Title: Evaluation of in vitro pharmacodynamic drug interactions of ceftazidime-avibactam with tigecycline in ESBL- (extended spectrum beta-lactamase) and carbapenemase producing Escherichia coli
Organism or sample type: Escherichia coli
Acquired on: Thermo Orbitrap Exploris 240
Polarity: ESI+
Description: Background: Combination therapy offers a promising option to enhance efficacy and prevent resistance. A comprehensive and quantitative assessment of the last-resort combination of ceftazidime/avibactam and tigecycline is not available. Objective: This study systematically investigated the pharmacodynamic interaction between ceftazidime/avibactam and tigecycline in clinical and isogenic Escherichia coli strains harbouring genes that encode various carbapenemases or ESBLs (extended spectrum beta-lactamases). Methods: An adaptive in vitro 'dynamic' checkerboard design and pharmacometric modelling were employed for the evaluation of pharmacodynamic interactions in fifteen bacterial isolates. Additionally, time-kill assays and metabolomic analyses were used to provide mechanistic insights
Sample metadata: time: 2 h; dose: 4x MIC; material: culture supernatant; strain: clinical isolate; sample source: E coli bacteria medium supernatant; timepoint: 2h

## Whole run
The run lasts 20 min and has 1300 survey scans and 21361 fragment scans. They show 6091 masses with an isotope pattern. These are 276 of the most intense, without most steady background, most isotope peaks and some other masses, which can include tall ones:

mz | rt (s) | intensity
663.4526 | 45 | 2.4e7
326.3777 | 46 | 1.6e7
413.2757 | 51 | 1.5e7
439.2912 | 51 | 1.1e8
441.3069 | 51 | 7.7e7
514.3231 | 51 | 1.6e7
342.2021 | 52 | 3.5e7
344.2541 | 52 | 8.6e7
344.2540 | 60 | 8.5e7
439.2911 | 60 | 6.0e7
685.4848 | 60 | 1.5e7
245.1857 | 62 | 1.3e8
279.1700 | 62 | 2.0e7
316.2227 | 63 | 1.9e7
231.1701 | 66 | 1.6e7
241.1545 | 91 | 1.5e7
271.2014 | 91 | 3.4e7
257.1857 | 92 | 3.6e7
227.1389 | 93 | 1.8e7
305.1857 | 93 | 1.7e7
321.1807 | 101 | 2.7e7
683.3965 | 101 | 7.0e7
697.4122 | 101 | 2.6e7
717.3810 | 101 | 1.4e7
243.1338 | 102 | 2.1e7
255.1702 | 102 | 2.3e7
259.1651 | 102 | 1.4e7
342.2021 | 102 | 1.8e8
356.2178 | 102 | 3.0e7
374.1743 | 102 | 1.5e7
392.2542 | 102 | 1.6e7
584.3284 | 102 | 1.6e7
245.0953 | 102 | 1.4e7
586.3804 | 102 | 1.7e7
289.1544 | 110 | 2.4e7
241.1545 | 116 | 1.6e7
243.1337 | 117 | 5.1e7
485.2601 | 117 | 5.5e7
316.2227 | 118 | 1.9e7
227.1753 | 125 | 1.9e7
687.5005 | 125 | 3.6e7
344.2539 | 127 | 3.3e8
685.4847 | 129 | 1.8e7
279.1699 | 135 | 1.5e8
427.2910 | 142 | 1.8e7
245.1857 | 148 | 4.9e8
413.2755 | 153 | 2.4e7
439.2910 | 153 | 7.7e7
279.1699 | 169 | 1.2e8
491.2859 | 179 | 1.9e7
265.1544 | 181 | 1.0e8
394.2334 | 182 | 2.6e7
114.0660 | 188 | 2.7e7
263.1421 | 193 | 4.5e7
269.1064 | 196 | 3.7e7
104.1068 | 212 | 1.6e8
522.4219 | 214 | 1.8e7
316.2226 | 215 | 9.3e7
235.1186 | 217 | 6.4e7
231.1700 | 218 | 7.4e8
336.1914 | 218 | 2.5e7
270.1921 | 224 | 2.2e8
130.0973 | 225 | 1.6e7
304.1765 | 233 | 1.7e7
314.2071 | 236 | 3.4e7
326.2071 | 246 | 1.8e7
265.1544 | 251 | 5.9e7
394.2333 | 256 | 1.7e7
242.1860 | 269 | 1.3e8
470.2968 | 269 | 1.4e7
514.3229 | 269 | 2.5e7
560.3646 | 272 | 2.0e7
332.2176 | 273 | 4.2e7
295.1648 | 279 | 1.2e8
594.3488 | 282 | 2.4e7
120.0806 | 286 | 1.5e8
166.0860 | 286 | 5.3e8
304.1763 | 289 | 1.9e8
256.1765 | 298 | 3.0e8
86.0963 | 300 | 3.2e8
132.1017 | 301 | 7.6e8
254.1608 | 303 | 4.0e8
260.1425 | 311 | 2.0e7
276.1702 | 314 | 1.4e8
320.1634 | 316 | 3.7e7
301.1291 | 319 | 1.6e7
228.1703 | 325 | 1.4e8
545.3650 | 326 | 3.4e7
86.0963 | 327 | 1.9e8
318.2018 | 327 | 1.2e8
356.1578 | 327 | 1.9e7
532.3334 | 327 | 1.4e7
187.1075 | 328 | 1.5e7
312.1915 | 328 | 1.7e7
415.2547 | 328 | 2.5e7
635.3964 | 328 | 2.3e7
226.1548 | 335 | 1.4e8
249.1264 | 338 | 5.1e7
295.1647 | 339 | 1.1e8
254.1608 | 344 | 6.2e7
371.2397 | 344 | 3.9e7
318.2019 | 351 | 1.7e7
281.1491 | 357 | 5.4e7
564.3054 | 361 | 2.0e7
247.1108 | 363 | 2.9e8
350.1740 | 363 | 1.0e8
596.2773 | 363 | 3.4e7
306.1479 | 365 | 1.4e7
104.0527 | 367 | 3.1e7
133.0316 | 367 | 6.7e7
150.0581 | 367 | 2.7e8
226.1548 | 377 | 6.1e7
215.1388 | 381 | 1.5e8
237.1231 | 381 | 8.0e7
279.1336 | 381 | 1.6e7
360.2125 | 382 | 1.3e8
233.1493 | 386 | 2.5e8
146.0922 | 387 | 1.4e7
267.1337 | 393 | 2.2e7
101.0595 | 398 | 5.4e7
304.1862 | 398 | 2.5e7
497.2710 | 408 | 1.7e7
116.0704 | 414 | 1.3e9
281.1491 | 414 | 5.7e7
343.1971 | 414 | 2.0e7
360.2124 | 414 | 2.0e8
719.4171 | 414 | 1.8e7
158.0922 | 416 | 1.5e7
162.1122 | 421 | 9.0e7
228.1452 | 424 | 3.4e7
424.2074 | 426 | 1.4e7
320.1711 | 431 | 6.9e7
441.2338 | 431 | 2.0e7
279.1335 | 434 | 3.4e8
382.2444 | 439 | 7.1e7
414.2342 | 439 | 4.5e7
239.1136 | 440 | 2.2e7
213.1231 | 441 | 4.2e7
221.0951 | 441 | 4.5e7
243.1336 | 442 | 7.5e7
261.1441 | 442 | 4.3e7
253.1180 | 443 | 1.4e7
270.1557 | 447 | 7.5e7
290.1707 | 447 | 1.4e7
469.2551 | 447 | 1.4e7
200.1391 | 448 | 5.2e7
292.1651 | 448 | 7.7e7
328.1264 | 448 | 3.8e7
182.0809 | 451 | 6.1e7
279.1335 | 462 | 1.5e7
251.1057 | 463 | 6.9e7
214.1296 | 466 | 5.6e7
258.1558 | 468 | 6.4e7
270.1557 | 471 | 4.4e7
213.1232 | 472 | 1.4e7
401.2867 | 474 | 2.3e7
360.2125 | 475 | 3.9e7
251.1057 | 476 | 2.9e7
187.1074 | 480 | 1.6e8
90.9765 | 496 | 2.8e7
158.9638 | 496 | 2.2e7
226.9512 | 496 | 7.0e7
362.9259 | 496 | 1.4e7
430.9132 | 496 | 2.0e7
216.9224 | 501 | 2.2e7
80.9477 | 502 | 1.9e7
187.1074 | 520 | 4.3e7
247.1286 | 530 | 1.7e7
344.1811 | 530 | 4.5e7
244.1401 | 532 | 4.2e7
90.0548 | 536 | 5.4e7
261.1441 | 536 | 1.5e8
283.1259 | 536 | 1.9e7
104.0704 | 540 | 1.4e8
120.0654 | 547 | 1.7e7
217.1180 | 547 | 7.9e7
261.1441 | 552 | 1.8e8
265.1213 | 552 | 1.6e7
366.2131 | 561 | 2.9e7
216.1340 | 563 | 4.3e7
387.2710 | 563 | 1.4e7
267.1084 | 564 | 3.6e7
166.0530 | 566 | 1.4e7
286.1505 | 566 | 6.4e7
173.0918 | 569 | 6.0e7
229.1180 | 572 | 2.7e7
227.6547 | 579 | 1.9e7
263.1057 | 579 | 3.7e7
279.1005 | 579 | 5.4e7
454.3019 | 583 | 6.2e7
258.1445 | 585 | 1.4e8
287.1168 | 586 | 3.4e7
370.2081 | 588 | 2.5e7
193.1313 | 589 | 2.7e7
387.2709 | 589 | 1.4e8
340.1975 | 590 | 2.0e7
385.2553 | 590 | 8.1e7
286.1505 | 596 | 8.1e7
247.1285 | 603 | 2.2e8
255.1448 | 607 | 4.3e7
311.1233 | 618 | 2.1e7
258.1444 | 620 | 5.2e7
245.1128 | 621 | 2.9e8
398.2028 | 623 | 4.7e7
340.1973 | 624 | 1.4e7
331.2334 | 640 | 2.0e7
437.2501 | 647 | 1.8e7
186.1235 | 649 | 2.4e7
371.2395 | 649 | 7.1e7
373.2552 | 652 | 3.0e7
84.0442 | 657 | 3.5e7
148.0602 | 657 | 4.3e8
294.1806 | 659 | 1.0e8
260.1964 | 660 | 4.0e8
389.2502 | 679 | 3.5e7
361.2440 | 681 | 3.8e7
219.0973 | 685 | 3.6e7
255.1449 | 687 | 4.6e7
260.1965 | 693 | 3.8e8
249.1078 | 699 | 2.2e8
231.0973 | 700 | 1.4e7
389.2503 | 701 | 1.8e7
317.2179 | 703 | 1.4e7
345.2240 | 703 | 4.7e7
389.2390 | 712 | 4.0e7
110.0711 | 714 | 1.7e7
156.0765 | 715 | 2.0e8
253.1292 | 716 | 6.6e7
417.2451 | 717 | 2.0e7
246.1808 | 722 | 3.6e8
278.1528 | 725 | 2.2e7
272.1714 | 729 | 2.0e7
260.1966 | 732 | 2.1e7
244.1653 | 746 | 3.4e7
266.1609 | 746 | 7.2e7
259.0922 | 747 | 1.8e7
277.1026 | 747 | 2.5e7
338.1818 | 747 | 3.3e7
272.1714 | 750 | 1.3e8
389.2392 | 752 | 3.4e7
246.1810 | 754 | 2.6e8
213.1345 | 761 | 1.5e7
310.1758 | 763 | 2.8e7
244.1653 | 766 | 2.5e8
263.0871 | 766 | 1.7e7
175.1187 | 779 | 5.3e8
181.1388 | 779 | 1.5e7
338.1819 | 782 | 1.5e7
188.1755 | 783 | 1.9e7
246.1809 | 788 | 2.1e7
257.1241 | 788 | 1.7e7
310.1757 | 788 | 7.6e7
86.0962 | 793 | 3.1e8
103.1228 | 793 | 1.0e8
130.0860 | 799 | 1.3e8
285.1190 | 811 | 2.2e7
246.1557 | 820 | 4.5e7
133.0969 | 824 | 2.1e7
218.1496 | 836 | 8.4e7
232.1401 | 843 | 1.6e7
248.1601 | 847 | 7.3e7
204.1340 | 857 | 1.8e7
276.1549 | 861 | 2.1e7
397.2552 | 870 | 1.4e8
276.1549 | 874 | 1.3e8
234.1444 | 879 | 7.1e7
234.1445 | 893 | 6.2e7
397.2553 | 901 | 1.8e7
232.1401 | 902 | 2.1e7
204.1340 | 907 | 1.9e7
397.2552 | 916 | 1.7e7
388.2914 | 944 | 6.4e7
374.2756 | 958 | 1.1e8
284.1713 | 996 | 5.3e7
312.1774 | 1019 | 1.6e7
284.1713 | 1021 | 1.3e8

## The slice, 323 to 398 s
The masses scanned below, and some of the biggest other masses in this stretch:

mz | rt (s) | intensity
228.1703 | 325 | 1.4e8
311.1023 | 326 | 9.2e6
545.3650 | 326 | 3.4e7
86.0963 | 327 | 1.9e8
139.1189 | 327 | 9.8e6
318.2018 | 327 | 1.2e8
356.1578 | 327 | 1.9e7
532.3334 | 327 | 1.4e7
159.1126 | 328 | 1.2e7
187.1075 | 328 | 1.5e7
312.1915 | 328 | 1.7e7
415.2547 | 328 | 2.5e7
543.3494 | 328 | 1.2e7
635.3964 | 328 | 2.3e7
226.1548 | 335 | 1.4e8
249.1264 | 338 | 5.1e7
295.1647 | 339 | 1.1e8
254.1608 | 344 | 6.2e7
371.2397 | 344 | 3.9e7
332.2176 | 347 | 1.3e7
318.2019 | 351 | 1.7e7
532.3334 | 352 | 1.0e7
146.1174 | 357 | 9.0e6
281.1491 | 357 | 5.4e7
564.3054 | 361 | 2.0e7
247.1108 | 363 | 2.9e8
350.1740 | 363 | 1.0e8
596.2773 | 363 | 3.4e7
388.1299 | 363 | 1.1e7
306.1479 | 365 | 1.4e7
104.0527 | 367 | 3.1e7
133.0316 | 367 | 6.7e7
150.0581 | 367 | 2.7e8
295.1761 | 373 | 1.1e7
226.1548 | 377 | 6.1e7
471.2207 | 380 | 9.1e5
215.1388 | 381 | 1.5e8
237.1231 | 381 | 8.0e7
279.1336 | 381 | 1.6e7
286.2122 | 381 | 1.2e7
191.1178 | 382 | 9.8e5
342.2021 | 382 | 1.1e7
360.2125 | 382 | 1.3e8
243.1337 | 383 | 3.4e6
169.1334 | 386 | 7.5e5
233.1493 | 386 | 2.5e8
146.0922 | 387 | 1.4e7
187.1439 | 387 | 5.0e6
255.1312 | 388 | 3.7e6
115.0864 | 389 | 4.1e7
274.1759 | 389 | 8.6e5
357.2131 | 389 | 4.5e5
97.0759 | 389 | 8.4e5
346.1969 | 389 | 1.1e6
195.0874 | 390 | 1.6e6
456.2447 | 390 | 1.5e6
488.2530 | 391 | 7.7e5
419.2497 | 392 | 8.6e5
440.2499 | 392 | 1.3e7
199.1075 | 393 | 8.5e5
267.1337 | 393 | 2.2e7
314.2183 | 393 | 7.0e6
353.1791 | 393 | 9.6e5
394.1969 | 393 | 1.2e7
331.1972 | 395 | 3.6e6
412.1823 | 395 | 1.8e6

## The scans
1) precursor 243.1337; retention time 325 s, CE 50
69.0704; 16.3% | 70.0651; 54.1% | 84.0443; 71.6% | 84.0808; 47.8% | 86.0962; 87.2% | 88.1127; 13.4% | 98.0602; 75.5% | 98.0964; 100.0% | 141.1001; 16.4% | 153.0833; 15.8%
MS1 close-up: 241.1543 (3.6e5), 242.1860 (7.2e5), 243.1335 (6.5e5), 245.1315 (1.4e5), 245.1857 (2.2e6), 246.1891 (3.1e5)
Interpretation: Composition C11H19N2O4+; not identified further. Possibly formed in the source. Estimated probability 0.99.
Peak assignments: 98.0964 = C6H12N+ (C5H7NO4 lost); 98.0602 = C5H8NO+ (C6H11NO3 lost); 88.1127 = C5H14N+ (C6H5NO4 lost); 86.0962 = C5H12N+ (C6H7NO4 lost); 84.0808 = C5H10N+ (C6H9NO4 lost); 84.0443 = C4H6NO+ (C7H13NO3 lost); 70.0651 = C4H8N+ (C7H11NO4 lost); 69.0704 = C5H9+ (C6H10N2O4 lost)

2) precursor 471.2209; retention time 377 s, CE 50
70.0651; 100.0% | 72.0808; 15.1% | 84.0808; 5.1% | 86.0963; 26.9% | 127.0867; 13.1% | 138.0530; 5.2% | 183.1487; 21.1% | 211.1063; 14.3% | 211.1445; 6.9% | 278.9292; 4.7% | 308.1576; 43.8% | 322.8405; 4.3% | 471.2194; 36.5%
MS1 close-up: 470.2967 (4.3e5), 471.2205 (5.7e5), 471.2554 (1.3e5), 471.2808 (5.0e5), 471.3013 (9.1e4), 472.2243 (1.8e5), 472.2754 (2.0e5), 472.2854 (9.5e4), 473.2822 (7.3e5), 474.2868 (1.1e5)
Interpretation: C22H32N4NaO6+; most likely C22H32N4O6 as [M+Na]+. No structure assigned. Estimated probability 0.76. Likely class: Polypeptides. The spectrum may be mixed.
Peak assignments: 471.2194 = C22H32N4NaO6+ precursor; 308.1576 = C13H23N3NaO4+ (C9H9NO2 lost); 183.1487 = C10H19N2O+; 138.0530 = C5H9NNaO2+; 127.0867 = C6H11N2O+; 86.0963 = C5H12N+; 84.0808 = C5H10N+; 72.0808 = C4H10N+; 70.0651 = C4H8N+

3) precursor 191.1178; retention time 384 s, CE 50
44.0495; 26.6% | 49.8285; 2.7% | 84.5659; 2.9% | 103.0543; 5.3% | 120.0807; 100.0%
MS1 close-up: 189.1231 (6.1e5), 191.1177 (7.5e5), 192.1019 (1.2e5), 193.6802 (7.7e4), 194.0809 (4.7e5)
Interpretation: Composition C11H15N2O+; not identified further. Estimated probability 1.00.
Peak assignments: 120.0807 = C8H10N+ (C3H5NO lost); 103.0543 = C8H7+ (C3H8N2O lost); 44.0495 = C2H6N+ (C9H9NO lost)

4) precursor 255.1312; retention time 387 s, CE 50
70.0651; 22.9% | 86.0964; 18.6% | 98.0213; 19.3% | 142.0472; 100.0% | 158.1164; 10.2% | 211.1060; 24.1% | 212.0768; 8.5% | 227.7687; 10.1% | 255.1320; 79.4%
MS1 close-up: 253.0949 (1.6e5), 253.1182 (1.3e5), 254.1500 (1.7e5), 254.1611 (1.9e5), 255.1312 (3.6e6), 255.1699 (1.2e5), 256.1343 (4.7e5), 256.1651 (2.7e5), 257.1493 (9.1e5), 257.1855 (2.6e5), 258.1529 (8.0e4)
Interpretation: C10H20N2NaO4+; most likely C10H20N2O4 as [M+Na]+. No structure assigned. Estimated probability 0.98. Likely class: Carboxylic acids and derivatives.
Candidates for C10H20N2O4 [M+Na]+, with the chance of each: Thr-Ile, CCC(C)C(NC(=O)C(N)C(C)O)C(=O)O: 0.15; Threonylleucine, CC(C)CC(NC(=O)C(N)C(C)O)C(=O)O: 0.07; other: 0.78
Peak assignments: 255.1320 = C10H20N2NaO4+ precursor; 211.1060 = C8H16N2NaO3+ (C2H4O lost); 158.1164 = C8H16NO2+ (C2H4NNaO2 lost); 142.0472 = C4H9NNaO3+ (C6H11NO lost); 98.0213 = C2H5NNaO2+ (C8H15NO2 lost); 86.0964 = C5H12N+ (C5H8NNaO4 lost); 70.0651 = C4H8N+ (C6H12NNaO4 lost)

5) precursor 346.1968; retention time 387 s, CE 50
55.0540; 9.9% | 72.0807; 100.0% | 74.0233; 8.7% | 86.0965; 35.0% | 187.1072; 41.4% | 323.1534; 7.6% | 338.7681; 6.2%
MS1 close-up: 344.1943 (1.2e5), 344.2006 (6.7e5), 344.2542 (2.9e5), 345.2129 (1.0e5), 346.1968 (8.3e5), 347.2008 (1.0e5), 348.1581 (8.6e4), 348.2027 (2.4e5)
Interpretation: C15H28N3O6+; most likely C15H27N3O6 as [M+H]+. No structure assigned. Estimated probability 0.99. Likely class: Polypeptides.
Peak assignments: 187.1072 = C8H15N2O3+ (C7H13NO3 lost); 86.0965 = C5H12N+; 74.0233 = C2H4NO2+; 72.0807 = C4H10N+; 55.0540 = C4H7+

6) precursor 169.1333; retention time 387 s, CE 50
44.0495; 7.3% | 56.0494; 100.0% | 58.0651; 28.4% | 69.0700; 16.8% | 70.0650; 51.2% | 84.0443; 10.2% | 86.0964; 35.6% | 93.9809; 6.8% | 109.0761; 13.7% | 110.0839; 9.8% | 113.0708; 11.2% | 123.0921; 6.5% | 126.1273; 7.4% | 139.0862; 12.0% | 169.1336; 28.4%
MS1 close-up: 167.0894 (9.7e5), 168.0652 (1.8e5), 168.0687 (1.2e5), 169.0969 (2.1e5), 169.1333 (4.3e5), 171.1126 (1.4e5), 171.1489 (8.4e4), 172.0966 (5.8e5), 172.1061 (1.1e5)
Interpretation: Composition C9H17N2O+; not identified further. Estimated probability 0.99.
Peak assignments: 169.1336 = C9H17N2O+ precursor; 139.0862 = C7H11N2O+ (C2H6 lost); 126.1273 = C8H16N+ (HNCO lost); 123.0921 = C7H11N2+ (C2H6O lost); 113.0708 = C5H9N2O+ (C4H8 lost); 109.0761 = C6H9N2+ (C3H8O lost); 86.0964 = C5H12N+ (C4H5NO lost); 84.0443 = C4H6NO+ (C5H11N lost); 70.0650 = C4H8N+ (C5H9NO lost); 69.0700 = C5H9+ (C4H8N2O lost); 58.0651 = C3H8N+ (C6H9NO lost); 56.0494 = C3H6N+ (C6H11NO lost); 44.0495 = C2H6N+ (C7H11NO lost)

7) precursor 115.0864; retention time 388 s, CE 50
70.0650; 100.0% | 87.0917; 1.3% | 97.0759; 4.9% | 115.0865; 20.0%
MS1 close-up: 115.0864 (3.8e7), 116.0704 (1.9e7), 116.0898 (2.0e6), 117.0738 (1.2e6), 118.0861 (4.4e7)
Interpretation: Composition C5H11N2O+; not identified further. Estimated probability 1.00. Likely class: Carboxylic acids and derivatives. Possibly formed in the source.
Peak assignments: 115.0865 = C5H11N2O+ precursor; 97.0759 = C5H9N2+ (H2O lost); 70.0650 = C4H8N+ (CH3NO lost)

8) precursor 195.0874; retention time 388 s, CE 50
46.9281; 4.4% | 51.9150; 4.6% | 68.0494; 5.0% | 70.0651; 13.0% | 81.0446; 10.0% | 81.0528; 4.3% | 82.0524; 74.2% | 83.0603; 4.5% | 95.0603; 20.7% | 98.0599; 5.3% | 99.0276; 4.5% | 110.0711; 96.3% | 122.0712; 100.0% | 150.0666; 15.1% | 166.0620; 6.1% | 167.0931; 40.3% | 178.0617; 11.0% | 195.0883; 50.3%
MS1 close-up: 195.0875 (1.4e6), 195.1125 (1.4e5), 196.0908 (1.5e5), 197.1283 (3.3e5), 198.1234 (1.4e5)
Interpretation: Composition C8H11N4O2+; not identified further. Estimated probability 1.00. Likely class: Carboxylic acids and derivatives. Possibly formed in the source.
Peak assignments: 195.0883 = C8H11N4O2+ precursor; 178.0617 = C8H8N3O2+ (NH3 lost); 167.0931 = C7H11N4O+ (CO lost); 150.0666 = C7H8N3O+ (CH3NO lost); 122.0712 = C6H8N3+ (C2H3NO2 lost); 110.0711 = C5H8N3+ (C3H3NO2 lost); 98.0599 = C5H8NO+ (C3H3N3O lost); 95.0603 = C5H7N2+ (C3H4N2O2 lost); 83.0603 = C4H7N2+ (C4H4N2O2 lost); 81.0446 = C4H5N2+ (C4H6N2O2 lost); 70.0651 = C4H8N+ (C4H3N3O2 lost); 68.0494 = C4H6N+ (C4H5N3O2 lost)

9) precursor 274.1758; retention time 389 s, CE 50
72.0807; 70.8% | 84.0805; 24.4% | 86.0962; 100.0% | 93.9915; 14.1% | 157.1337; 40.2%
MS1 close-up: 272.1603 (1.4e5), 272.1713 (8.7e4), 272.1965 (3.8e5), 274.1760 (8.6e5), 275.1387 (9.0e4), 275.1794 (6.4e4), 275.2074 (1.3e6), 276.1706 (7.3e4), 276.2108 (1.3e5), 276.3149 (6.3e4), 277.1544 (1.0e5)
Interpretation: C12H24N3O4+; most likely C12H23N3O4 as [M+H]+. No structure assigned. Estimated probability 0.99.
Candidates for C12H23N3O4 [M+H]+, with the chance of each: Leu-Ala-Ala, CC(C)CC(N)C(=O)NC(C)C(=O)NC(C)C(=O)O: 0.09; Ala-Ile-Ala, CCC(C)C(NC(=O)C(C)N)C(=O)NC(C)C(=O)O: 0.03; other: 0.88
Peak assignments: 157.1337 = C8H17N2O+ (C4H7NO3 lost); 93.9915 = C4NO2+; 86.0962 = C5H12N+ (C7H12N2O4 lost); 84.0805 = C5H10N+ (C7H14N2O4 lost); 72.0807 = C4H10N+

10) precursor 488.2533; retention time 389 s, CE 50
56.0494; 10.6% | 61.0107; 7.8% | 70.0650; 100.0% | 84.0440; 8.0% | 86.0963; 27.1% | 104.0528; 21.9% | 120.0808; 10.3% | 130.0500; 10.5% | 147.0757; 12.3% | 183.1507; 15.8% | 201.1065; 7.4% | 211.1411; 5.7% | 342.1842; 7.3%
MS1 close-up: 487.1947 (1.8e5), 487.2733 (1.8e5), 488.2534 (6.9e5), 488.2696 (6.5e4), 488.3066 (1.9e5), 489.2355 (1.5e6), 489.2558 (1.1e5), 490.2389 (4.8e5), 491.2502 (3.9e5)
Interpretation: C21H38N5O6S+; most likely C21H37N5O6S as [M+H]+. No structure assigned. Estimated probability 0.98. Likely class: Polypeptides.
Candidates for C21H37N5O6S [M+H]+, with the chance of each: CCC(C)C(NC(=O)C1CCCN1C(=O)C(N)CCSC)C(=O)NC(CCC(N)=O)C(=O)O (in silico): 0.06; CSCCC(N)C(=O)N1CCCC1C(=O)NC(CC(C)C)C(=O)NC(CCC(N)=O)C(=O)O (in silico): 0.04; other: 0.90
Peak assignments: 342.1842 = C16H28N3O3S+ (C5H10N2O3 lost); 147.0757 = C5H11N2O3+; 130.0500 = C5H8NO3+; 120.0808 = C8H10N+; 104.0528 = C4H10NS+; 86.0963 = C5H12N+; 84.0440 = C4H6NO+; 70.0650 = C4H8N+; 61.0107 = C2H5S+; 56.0494 = C3H6N+

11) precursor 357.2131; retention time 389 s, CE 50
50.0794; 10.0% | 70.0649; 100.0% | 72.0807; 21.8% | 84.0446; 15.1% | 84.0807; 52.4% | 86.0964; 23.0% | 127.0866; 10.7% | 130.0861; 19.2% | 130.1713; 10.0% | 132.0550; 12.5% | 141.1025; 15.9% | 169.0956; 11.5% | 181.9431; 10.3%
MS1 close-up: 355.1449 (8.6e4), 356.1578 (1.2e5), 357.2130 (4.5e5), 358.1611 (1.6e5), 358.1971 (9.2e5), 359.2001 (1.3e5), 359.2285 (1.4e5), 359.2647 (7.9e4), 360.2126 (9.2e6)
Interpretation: C16H29N4O5+; most likely C16H28N4O5 as [M+H]+. No structure assigned. Estimated probability 0.93.
Candidates for C16H28N4O5 [M+H]+, with the chance of each: PyroGlu-Val-Lys, CC(C)C(NC(=O)C1CCC(=O)N1)C(=O)NC(CCCCN)C(=O)O: 0.18; other: 0.82
Peak assignments: 141.1025 = C7H13N2O+; 132.0550 = C7H6N3+; 130.0861 = C6H12NO2+; 127.0866 = C6H11N2O+; 86.0964 = C5H12N+; 84.0807 = C5H10N+; 84.0446 = C4H6NO+; 72.0807 = C4H10N+; 70.0649 = C4H8N+

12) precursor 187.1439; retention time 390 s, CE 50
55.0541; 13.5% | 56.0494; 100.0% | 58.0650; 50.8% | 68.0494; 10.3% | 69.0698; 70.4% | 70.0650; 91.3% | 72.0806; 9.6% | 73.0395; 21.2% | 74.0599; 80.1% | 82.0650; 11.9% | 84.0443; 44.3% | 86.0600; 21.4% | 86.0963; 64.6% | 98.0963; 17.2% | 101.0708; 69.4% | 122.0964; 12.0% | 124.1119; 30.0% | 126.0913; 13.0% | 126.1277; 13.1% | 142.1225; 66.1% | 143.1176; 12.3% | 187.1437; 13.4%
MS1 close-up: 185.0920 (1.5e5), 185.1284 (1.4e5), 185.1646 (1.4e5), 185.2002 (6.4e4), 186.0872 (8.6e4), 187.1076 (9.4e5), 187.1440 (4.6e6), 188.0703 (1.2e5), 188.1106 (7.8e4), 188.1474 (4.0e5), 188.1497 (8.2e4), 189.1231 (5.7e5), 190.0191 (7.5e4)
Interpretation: Composition C9H19N2O2+; not identified further. Possibly formed in the source. Estimated probability 0.99.
Peak assignments: 187.1437 = C9H19N2O2+ precursor; 143.1176 = C7H15N2O+ (C2H4O lost); 142.1225 = C8H16NO+ (CH3NO lost); 126.1277 = C8H16N+ (CH3NO2 lost); 126.0913 = C7H12NO+ (C2H7NO lost); 124.1119 = C8H14N+ (CH5NO2 lost); 122.0964 = C8H12N+; 101.0708 = C4H9N2O+ (C5H10O lost); 98.0963 = C6H12N+ (C3H7NO2 lost); 86.0963 = C5H12N+ (C4H7NO2 lost); 86.0600 = C4H8NO+ (C5H11NO lost); 84.0443 = C4H6NO+ (C5H13NO lost); 82.0650 = C5H8N+ (C4H11NO2 lost); 74.0599 = C3H8NO+ (C6H11NO lost); 73.0395 = C2H5N2O+ (C7H14O lost); 72.0806 = C4H10N+ (C5H9NO2 lost); 70.0650 = C4H8N+ (C5H11NO2 lost); 69.0698 = C5H9+ (C4H10N2O2 lost); 68.0494 = C4H6N+ (C5H13NO2 lost); 58.0650 = C3H8N+ (C6H11NO2 lost); 56.0494 = C3H6N+ (C6H13NO2 lost); 55.0541 = C4H7+ (C5H12N2O2 lost)

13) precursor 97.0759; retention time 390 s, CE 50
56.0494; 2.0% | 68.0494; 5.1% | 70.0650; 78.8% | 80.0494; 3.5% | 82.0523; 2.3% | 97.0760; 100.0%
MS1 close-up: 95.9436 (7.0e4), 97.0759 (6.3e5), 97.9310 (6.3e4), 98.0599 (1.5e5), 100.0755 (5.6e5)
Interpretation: Composition C5H9N2+; not identified further. Estimated probability 1.00.
Candidates for C5H8N2 [M+H]+, with the chance of each: 5-ethyl-1H-imidazole, CCc1cnc[nH]1: 0.07; 4,5-dimethyl-1H-imidazole, Cc1nc[nH]c1C: 0.04; other: 0.89
Peak assignments: 97.0760 = C5H9N2+ precursor; 80.0494 = C5H6N+ (NH3 lost); 70.0650 = C4H8N+ (HCN lost); 68.0494 = C4H6N+ (CH3N lost)

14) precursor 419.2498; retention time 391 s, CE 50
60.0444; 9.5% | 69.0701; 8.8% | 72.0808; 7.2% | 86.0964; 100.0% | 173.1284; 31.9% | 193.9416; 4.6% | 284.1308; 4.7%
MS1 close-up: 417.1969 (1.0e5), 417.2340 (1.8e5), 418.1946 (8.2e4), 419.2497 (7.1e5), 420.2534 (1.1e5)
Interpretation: C18H35N4O7+; most likely C18H34N4O7 as [M+H]+. No structure assigned. Estimated probability 0.95. Likely class: Polypeptides.
Peak assignments: 173.1284 = C8H17N2O2+; 86.0964 = C5H12N+; 72.0808 = C4H10N+; 69.0701 = C5H9+; 60.0444 = C2H6NO+

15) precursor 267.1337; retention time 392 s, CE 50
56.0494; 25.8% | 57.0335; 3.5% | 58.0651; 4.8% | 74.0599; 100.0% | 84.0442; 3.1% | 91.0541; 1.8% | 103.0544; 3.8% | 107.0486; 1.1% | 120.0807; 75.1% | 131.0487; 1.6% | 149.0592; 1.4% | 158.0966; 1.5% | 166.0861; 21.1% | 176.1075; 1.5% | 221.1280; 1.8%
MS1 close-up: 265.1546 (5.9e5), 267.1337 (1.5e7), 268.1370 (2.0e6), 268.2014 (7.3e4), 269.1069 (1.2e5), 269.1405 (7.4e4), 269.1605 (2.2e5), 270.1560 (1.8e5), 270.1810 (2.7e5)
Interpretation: [M+H]+, C13H18N2O4, CC(O)C(N)C(=O)NC(Cc1ccccc1)C(=O)O, H-Thr-Phe-OH [level 2]. (Organic acids and derivatives / Carboxylic acids and derivatives).
Peak assignments: 221.1280 = C12H17N2O2+ (CH2O2 lost); 176.1075 = C11H14NO+ (C2H5NO3 lost); 166.0861 = C9H12NO2+ from *NC(Cc1ccccc1)C(=O)O; 158.0966 = C11H12N+ (C2H7NO4 lost); 149.0592 = C9H9O2+ from *C(Cc1ccccc1)C(=O)O; 131.0487 = C9H7O+ (C4H12N2O3 lost); 120.0807 = C8H10N+ phenylalanine immonium; 91.0541 = C7H7+ benzyl/tropylium; 84.0442 = C4H6NO+ (C9H13NO3 lost); 74.0599 = C3H8NO+ (C10H11NO3 lost); 58.0651 = C3H8N+; 57.0335 = C3H5O+; 56.0494 = C3H6N+

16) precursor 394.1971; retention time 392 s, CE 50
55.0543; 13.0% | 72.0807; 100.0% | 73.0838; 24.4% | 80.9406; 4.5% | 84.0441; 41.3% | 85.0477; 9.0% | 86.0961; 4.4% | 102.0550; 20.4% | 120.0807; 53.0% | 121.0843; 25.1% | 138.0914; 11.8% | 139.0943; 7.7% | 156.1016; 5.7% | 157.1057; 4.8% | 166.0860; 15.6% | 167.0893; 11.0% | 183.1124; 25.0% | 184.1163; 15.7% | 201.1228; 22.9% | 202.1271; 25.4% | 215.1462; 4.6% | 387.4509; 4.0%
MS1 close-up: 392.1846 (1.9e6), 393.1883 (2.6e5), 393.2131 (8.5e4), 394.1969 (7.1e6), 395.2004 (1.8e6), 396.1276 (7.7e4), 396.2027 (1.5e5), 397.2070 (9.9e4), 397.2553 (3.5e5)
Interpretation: C19H27N3O6, [M+H]+: Glu-Val-Phe or an isomer (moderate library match). CC(C)C(NC(=O)C(N)CCC(=O)O)C(=O)NC(Cc1ccccc1)C(=O)O. Class: Polypeptides.
Peak assignments: 201.1228 = C9H17N2O3+ (C10H11NO3 lost); 183.1124 = C9H15N2O2+; 166.0860 = C9H12NO2+; 156.1016 = C8H14NO2+; 138.0914 = C8H12NO+; 120.0807 = C8H10N+; 102.0550 = C4H8NO2+; 86.0961 = C5H12N+; 84.0441 = C4H6NO+; 72.0807 = C4H10N+; 55.0543 = C4H7+

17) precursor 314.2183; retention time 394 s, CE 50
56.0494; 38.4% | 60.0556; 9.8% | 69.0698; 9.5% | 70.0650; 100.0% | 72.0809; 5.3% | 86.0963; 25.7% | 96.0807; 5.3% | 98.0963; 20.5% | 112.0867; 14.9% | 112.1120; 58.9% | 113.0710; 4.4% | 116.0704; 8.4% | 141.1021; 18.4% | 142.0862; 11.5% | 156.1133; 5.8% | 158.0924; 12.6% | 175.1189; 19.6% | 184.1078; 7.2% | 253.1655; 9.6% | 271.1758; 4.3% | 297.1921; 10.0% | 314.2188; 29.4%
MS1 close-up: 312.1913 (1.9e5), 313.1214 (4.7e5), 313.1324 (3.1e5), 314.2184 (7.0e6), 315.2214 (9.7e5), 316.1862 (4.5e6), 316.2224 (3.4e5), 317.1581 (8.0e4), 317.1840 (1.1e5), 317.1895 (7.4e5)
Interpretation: C14H28N5O3+; most likely C14H27N5O3 as [M+H]+. No structure assigned. Estimated probability 0.82. Likely class: Carboxylic acids and derivatives.
Peak assignments: 314.2188 = C14H28N5O3+ precursor; 297.1921 = C14H25N4O3+ (NH3 lost); 271.1758 = C12H23N4O3+ (C2H5N lost); 253.1655 = C12H21N4O2+ (C2H7NO lost); 184.1078 = C8H14N3O2+ (C6H14N2O lost); 175.1189 = C6H15N4O2+ (C8H13NO lost); 158.0924 = C6H12N3O2+ (C8H16N2O lost); 156.1133 = C7H14N3O+ (C7H14N2O2 lost); 142.0862 = C7H12NO2+ (C7H16N4O lost); 141.1021 = C7H13N2O+ (C7H15N3O2 lost); 116.0704 = C5H10NO2+ (C9H18N4O lost); 113.0710 = C5H9N2O+; 112.1120 = C7H14N+; 112.0867 = C5H10N3+; 98.0963 = C6H12N+; 96.0807 = C6H10N+; 86.0963 = C5H12N+; 72.0809 = C4H10N+; 70.0650 = C4H8N+; 69.0698 = C5H9+; 56.0494 = C3H6N+

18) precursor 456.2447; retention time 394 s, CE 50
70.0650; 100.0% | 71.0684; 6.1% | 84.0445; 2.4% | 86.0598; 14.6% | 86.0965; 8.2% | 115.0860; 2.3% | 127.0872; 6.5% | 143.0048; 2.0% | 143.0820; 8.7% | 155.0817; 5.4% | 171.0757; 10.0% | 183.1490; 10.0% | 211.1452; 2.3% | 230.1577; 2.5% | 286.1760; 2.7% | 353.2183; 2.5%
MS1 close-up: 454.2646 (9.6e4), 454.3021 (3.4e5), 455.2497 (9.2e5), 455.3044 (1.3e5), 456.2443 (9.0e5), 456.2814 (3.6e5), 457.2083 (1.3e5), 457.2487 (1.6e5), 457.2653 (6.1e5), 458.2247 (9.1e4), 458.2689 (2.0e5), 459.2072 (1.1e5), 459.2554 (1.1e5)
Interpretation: Composition C20H34N5O7+; not identified further. Estimated probability 1.00. Likely class: Polypeptides.
Peak assignments: 183.1490 = C10H19N2O+; 171.0757 = C7H11N2O3+; 155.0817 = C7H11N2O2+; 143.0820 = C6H11N2O2+; 127.0872 = C6H11N2O+; 86.0965 = C5H12N+; 86.0598 = C4H8NO+; 70.0650 = C4H8N+

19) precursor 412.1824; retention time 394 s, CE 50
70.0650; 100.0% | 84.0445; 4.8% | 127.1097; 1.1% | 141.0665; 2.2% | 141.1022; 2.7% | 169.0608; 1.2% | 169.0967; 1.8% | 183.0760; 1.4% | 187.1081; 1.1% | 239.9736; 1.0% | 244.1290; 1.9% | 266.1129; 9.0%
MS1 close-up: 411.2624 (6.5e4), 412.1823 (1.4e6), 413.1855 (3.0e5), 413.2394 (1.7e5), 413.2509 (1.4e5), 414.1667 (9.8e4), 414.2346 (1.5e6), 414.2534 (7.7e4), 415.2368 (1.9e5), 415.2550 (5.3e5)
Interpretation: C17H26N5O7+; most likely C17H25N5O7 as [M+H]+. No structure assigned. Estimated probability 0.97. Likely class: Polypeptides.
Candidates for C17H25N5O7 [M+H]+, with the chance of each: CC(NC(=O)C1CCCN1C(=O)CNC(=O)C1CCC(=O)N1)C(=O)NCC(=O)O (in silico): 0.22; other: 0.78
Peak assignments: 266.1129 = C12H16N3O4+ (C5H10N2O3 lost); 84.0445 = C4H6NO+; 70.0650 = C4H8N+

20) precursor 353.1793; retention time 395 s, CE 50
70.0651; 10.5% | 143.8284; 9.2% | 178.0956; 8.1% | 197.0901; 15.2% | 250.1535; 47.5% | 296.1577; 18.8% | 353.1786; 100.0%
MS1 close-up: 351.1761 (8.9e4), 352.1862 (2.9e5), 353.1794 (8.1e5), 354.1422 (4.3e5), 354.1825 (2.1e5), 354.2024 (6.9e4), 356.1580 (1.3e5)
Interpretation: C14H26N4NaO5+; most likely C14H26N4O5 as [M+Na]+. No structure assigned. Estimated probability 0.96.
Candidates for C14H26N4O5 [M+Na]+, with the chance of each: CC(C)C(N)C(=O)NCC(=O)NC(C(=O)NCC(=O)O)C(C)C (in silico): 0.13; CC(C)C(NC(=O)CN)C(=O)NC(C(=O)NCC(=O)O)C(C)C (in silico): 0.05; other: 0.82
Peak assignments: 353.1786 = C14H26N4NaO5+ precursor; 296.1577 = C12H23N3NaO4+ (C2H3NO lost); 197.0901 = C7H14N2NaO3+ (C7H12N2O2 lost); 178.0956 = C7H13N3NaO+ (C7H13NO4 lost); 70.0651 = C4H8N+

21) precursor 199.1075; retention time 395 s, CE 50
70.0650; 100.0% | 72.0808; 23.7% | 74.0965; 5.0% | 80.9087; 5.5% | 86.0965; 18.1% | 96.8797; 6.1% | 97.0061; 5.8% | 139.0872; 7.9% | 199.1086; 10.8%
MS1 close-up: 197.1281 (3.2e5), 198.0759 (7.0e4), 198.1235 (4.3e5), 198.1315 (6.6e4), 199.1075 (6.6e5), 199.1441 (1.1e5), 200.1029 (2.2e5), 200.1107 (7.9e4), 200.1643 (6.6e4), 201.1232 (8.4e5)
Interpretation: Composition C9H15N2O3+; not identified further. Estimated probability 1.00. Likely class: Carboxylic acids and derivatives.
Candidates for C9H14N2O3 [M+H]+, with the chance of each: methyl 2-(pyrrolidine-2-carbonylamino)prop-2-enoate, C=C(NC(=O)C1CCCN1)C(=O)OC: 0.12; other: 0.88
Peak assignments: 199.1086 = C9H15N2O3+ precursor; 139.0872 = C7H11N2O+ (C2H4O2 lost); 86.0965 = C5H12N+ (C4H3NO3 lost); 74.0965 = C4H12N+ (C5H3NO3 lost); 72.0808 = C4H10N+ (C5H5NO3 lost); 70.0650 = C4H8N+ (C5H7NO3 lost)

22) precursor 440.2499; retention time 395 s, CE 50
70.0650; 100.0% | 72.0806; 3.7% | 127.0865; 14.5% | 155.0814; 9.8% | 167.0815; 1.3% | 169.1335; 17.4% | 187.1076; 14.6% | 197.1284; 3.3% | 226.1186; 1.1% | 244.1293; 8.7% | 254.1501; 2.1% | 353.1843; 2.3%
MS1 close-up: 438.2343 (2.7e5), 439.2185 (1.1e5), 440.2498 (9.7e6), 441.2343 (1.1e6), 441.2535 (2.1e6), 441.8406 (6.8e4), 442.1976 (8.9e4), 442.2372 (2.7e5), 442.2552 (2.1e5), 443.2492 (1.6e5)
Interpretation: C20H34N5O6+; most likely C20H33N5O6 as [M+H]+. No structure assigned. Estimated probability 0.92. Likely class: Polypeptides.
Candidates for C20H33N5O6 [M+H]+, with the chance of each: CC(NC(=O)C1CCCN1C(=O)CNC(=O)C(NC(=O)C1CCCN1)C(C)C)C(=O)O (in silico): 0.17; CC(NC(=O)C1CCCN1C(=O)CNC(=O)C1CCCN1C(=O)C(N)C(C)C)C(=O)O (in silico): 0.03; other: 0.80
Peak assignments: 244.1293 = C10H18N3O4+ (C10H16N2O2 lost); 187.1076 = C8H15N2O3+; 169.1335 = C9H17N2O+; 155.0814 = C7H11N2O2+; 127.0865 = C6H11N2O+; 70.0650 = C4H8N+

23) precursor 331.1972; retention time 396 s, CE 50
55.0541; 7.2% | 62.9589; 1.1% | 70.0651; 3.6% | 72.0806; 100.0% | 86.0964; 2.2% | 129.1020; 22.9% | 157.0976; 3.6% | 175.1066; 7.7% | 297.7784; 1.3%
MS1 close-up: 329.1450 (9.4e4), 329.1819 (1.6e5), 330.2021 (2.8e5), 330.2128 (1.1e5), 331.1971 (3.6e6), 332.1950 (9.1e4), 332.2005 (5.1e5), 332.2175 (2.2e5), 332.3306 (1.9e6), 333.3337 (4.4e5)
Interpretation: Comes out with scan 20, and the two masses fit one molecule, C14H26N4O5, as [M+Na]+ there and [M+H]+ here. So this ion is probably C14H27N4O5+.
Peak assignments: 175.1066 = C7H15N2O3+ (C7H12N2O2 lost); 129.1020 = C6H13N2O+; 72.0806 = C4H10N+; 55.0541 = C4H7+

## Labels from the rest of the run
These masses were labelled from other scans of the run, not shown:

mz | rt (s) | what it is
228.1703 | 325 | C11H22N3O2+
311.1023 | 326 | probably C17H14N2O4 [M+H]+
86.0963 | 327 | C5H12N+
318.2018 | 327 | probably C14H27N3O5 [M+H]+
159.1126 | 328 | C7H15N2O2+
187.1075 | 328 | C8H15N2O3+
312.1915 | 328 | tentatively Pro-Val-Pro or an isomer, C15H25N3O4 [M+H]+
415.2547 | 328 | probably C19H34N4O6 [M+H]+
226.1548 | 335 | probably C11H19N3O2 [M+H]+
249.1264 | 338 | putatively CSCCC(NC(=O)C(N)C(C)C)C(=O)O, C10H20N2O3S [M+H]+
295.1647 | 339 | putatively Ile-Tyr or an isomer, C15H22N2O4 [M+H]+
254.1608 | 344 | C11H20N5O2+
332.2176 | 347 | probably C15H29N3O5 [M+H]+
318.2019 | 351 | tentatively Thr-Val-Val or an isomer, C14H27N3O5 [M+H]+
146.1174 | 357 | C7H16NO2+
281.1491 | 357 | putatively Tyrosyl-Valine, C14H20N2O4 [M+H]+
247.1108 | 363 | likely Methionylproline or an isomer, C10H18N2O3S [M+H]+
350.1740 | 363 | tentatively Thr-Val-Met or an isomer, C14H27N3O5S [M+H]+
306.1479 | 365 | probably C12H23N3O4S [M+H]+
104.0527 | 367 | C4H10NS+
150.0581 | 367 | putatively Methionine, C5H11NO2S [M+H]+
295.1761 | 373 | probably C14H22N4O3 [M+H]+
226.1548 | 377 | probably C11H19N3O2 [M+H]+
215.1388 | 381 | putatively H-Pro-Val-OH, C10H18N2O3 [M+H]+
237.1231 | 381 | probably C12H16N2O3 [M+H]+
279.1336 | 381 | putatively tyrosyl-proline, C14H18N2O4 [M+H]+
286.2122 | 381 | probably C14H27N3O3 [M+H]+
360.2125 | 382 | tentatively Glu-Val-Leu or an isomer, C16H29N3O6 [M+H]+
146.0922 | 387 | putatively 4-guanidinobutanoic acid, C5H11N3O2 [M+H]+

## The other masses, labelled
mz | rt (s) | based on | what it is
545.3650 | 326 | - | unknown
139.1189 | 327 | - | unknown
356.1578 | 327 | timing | probably [M+K]+ of the molecule that gives 318.2018 (C14H27N3O5)
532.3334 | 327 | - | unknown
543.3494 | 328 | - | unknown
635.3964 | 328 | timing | probably [2M+H]+ of the molecule that gives 318.2018 (C14H27N3O5)
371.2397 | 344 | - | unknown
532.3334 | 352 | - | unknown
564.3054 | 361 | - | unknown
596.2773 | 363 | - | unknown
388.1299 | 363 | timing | probably [M+K]+ of the molecule that gives 350.1740 (tentatively Thr-Val-Met or an isomer)
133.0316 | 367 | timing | probably [M+H-NH3]+ of the molecule that gives 150.0581 (putatively Methionine)
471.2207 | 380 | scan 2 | probably C22H32N4O6 [M+Na]+ (the spectrum may be mixed)
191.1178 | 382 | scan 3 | C11H15N2O+
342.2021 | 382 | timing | probably [M+H-H2O]+ of the molecule that gives 360.2125 (tentatively Glu-Val-Leu or an isomer)
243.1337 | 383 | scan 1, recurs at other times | C11H19N2O4+ (perhaps background, or a peak's tail)
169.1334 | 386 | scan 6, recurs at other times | C9H17N2O+ (perhaps background, or a peak's tail)
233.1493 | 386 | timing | probably [M+H]+ of the molecule that gives 255.1312 (C10H20N2O4)
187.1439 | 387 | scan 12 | C9H19N2O2+
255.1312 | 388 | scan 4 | probably C10H20N2O4 [M+Na]+
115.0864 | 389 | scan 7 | C5H11N2O+
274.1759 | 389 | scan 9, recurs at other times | probably C12H23N3O4 [M+H]+ (perhaps background, or a peak's tail)
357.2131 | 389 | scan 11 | probably C16H28N4O5 [M+H]+
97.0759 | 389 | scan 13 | C5H9N2+
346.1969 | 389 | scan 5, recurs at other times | probably C15H27N3O6 [M+H]+ (perhaps background, or a peak's tail)
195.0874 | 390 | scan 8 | C8H11N4O2+
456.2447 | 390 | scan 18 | C20H34N5O7+
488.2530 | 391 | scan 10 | probably C21H37N5O6S [M+H]+
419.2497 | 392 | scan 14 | probably C18H34N4O7 [M+H]+
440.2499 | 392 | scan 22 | probably C20H33N5O6 [M+H]+
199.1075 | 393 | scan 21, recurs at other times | C9H15N2O3+ (perhaps background, or a peak's tail)
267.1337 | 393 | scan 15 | putatively H-Thr-Phe-OH, C13H18N2O4 [M+H]+
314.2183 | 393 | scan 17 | probably C14H27N5O3 [M+H]+
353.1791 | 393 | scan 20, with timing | probably [M+Na]+ of the molecule that gives 331.1972 (C14H26N4O5)
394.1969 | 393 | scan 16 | tentatively Glu-Val-Phe or an isomer, C19H27N3O6 [M+H]+
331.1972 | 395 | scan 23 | probably C14H26N4O5 [M+H]+
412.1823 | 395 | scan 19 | probably C17H25N5O7 [M+H]+

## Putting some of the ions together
- At 327 s, 3 masses probably come from one molecule, C14H27N3O5: 318.2018 [M+H]+, 356.1578 [M+K]+ and 635.3964 [2M+H]+.
- At 363 s, 2 masses probably come from one molecule, tentatively Thr-Val-Met or an isomer (C14H27N3O5S): 350.1740 [M+H]+ and 388.1299 [M+K]+.
- At 367 s, 2 masses probably come from one molecule, putatively Methionine (C5H11NO2S): 150.0581 [M+H]+ and 133.0316 [M+H-NH3]+.
- At 382 s, 2 masses probably come from one molecule, tentatively Glu-Val-Leu or an isomer (C16H29N3O6): 360.2125 [M+H]+ and 342.2021 [M+H-H2O]+.
- At 388 s, 2 masses probably come from one molecule, C10H20N2O4: 255.1312 [M+Na]+ and 233.1493 [M+H]+.
- At 395 s, 2 masses probably come from one molecule, C14H26N4O5: 331.1972 [M+H]+ and 353.1791 [M+Na]+.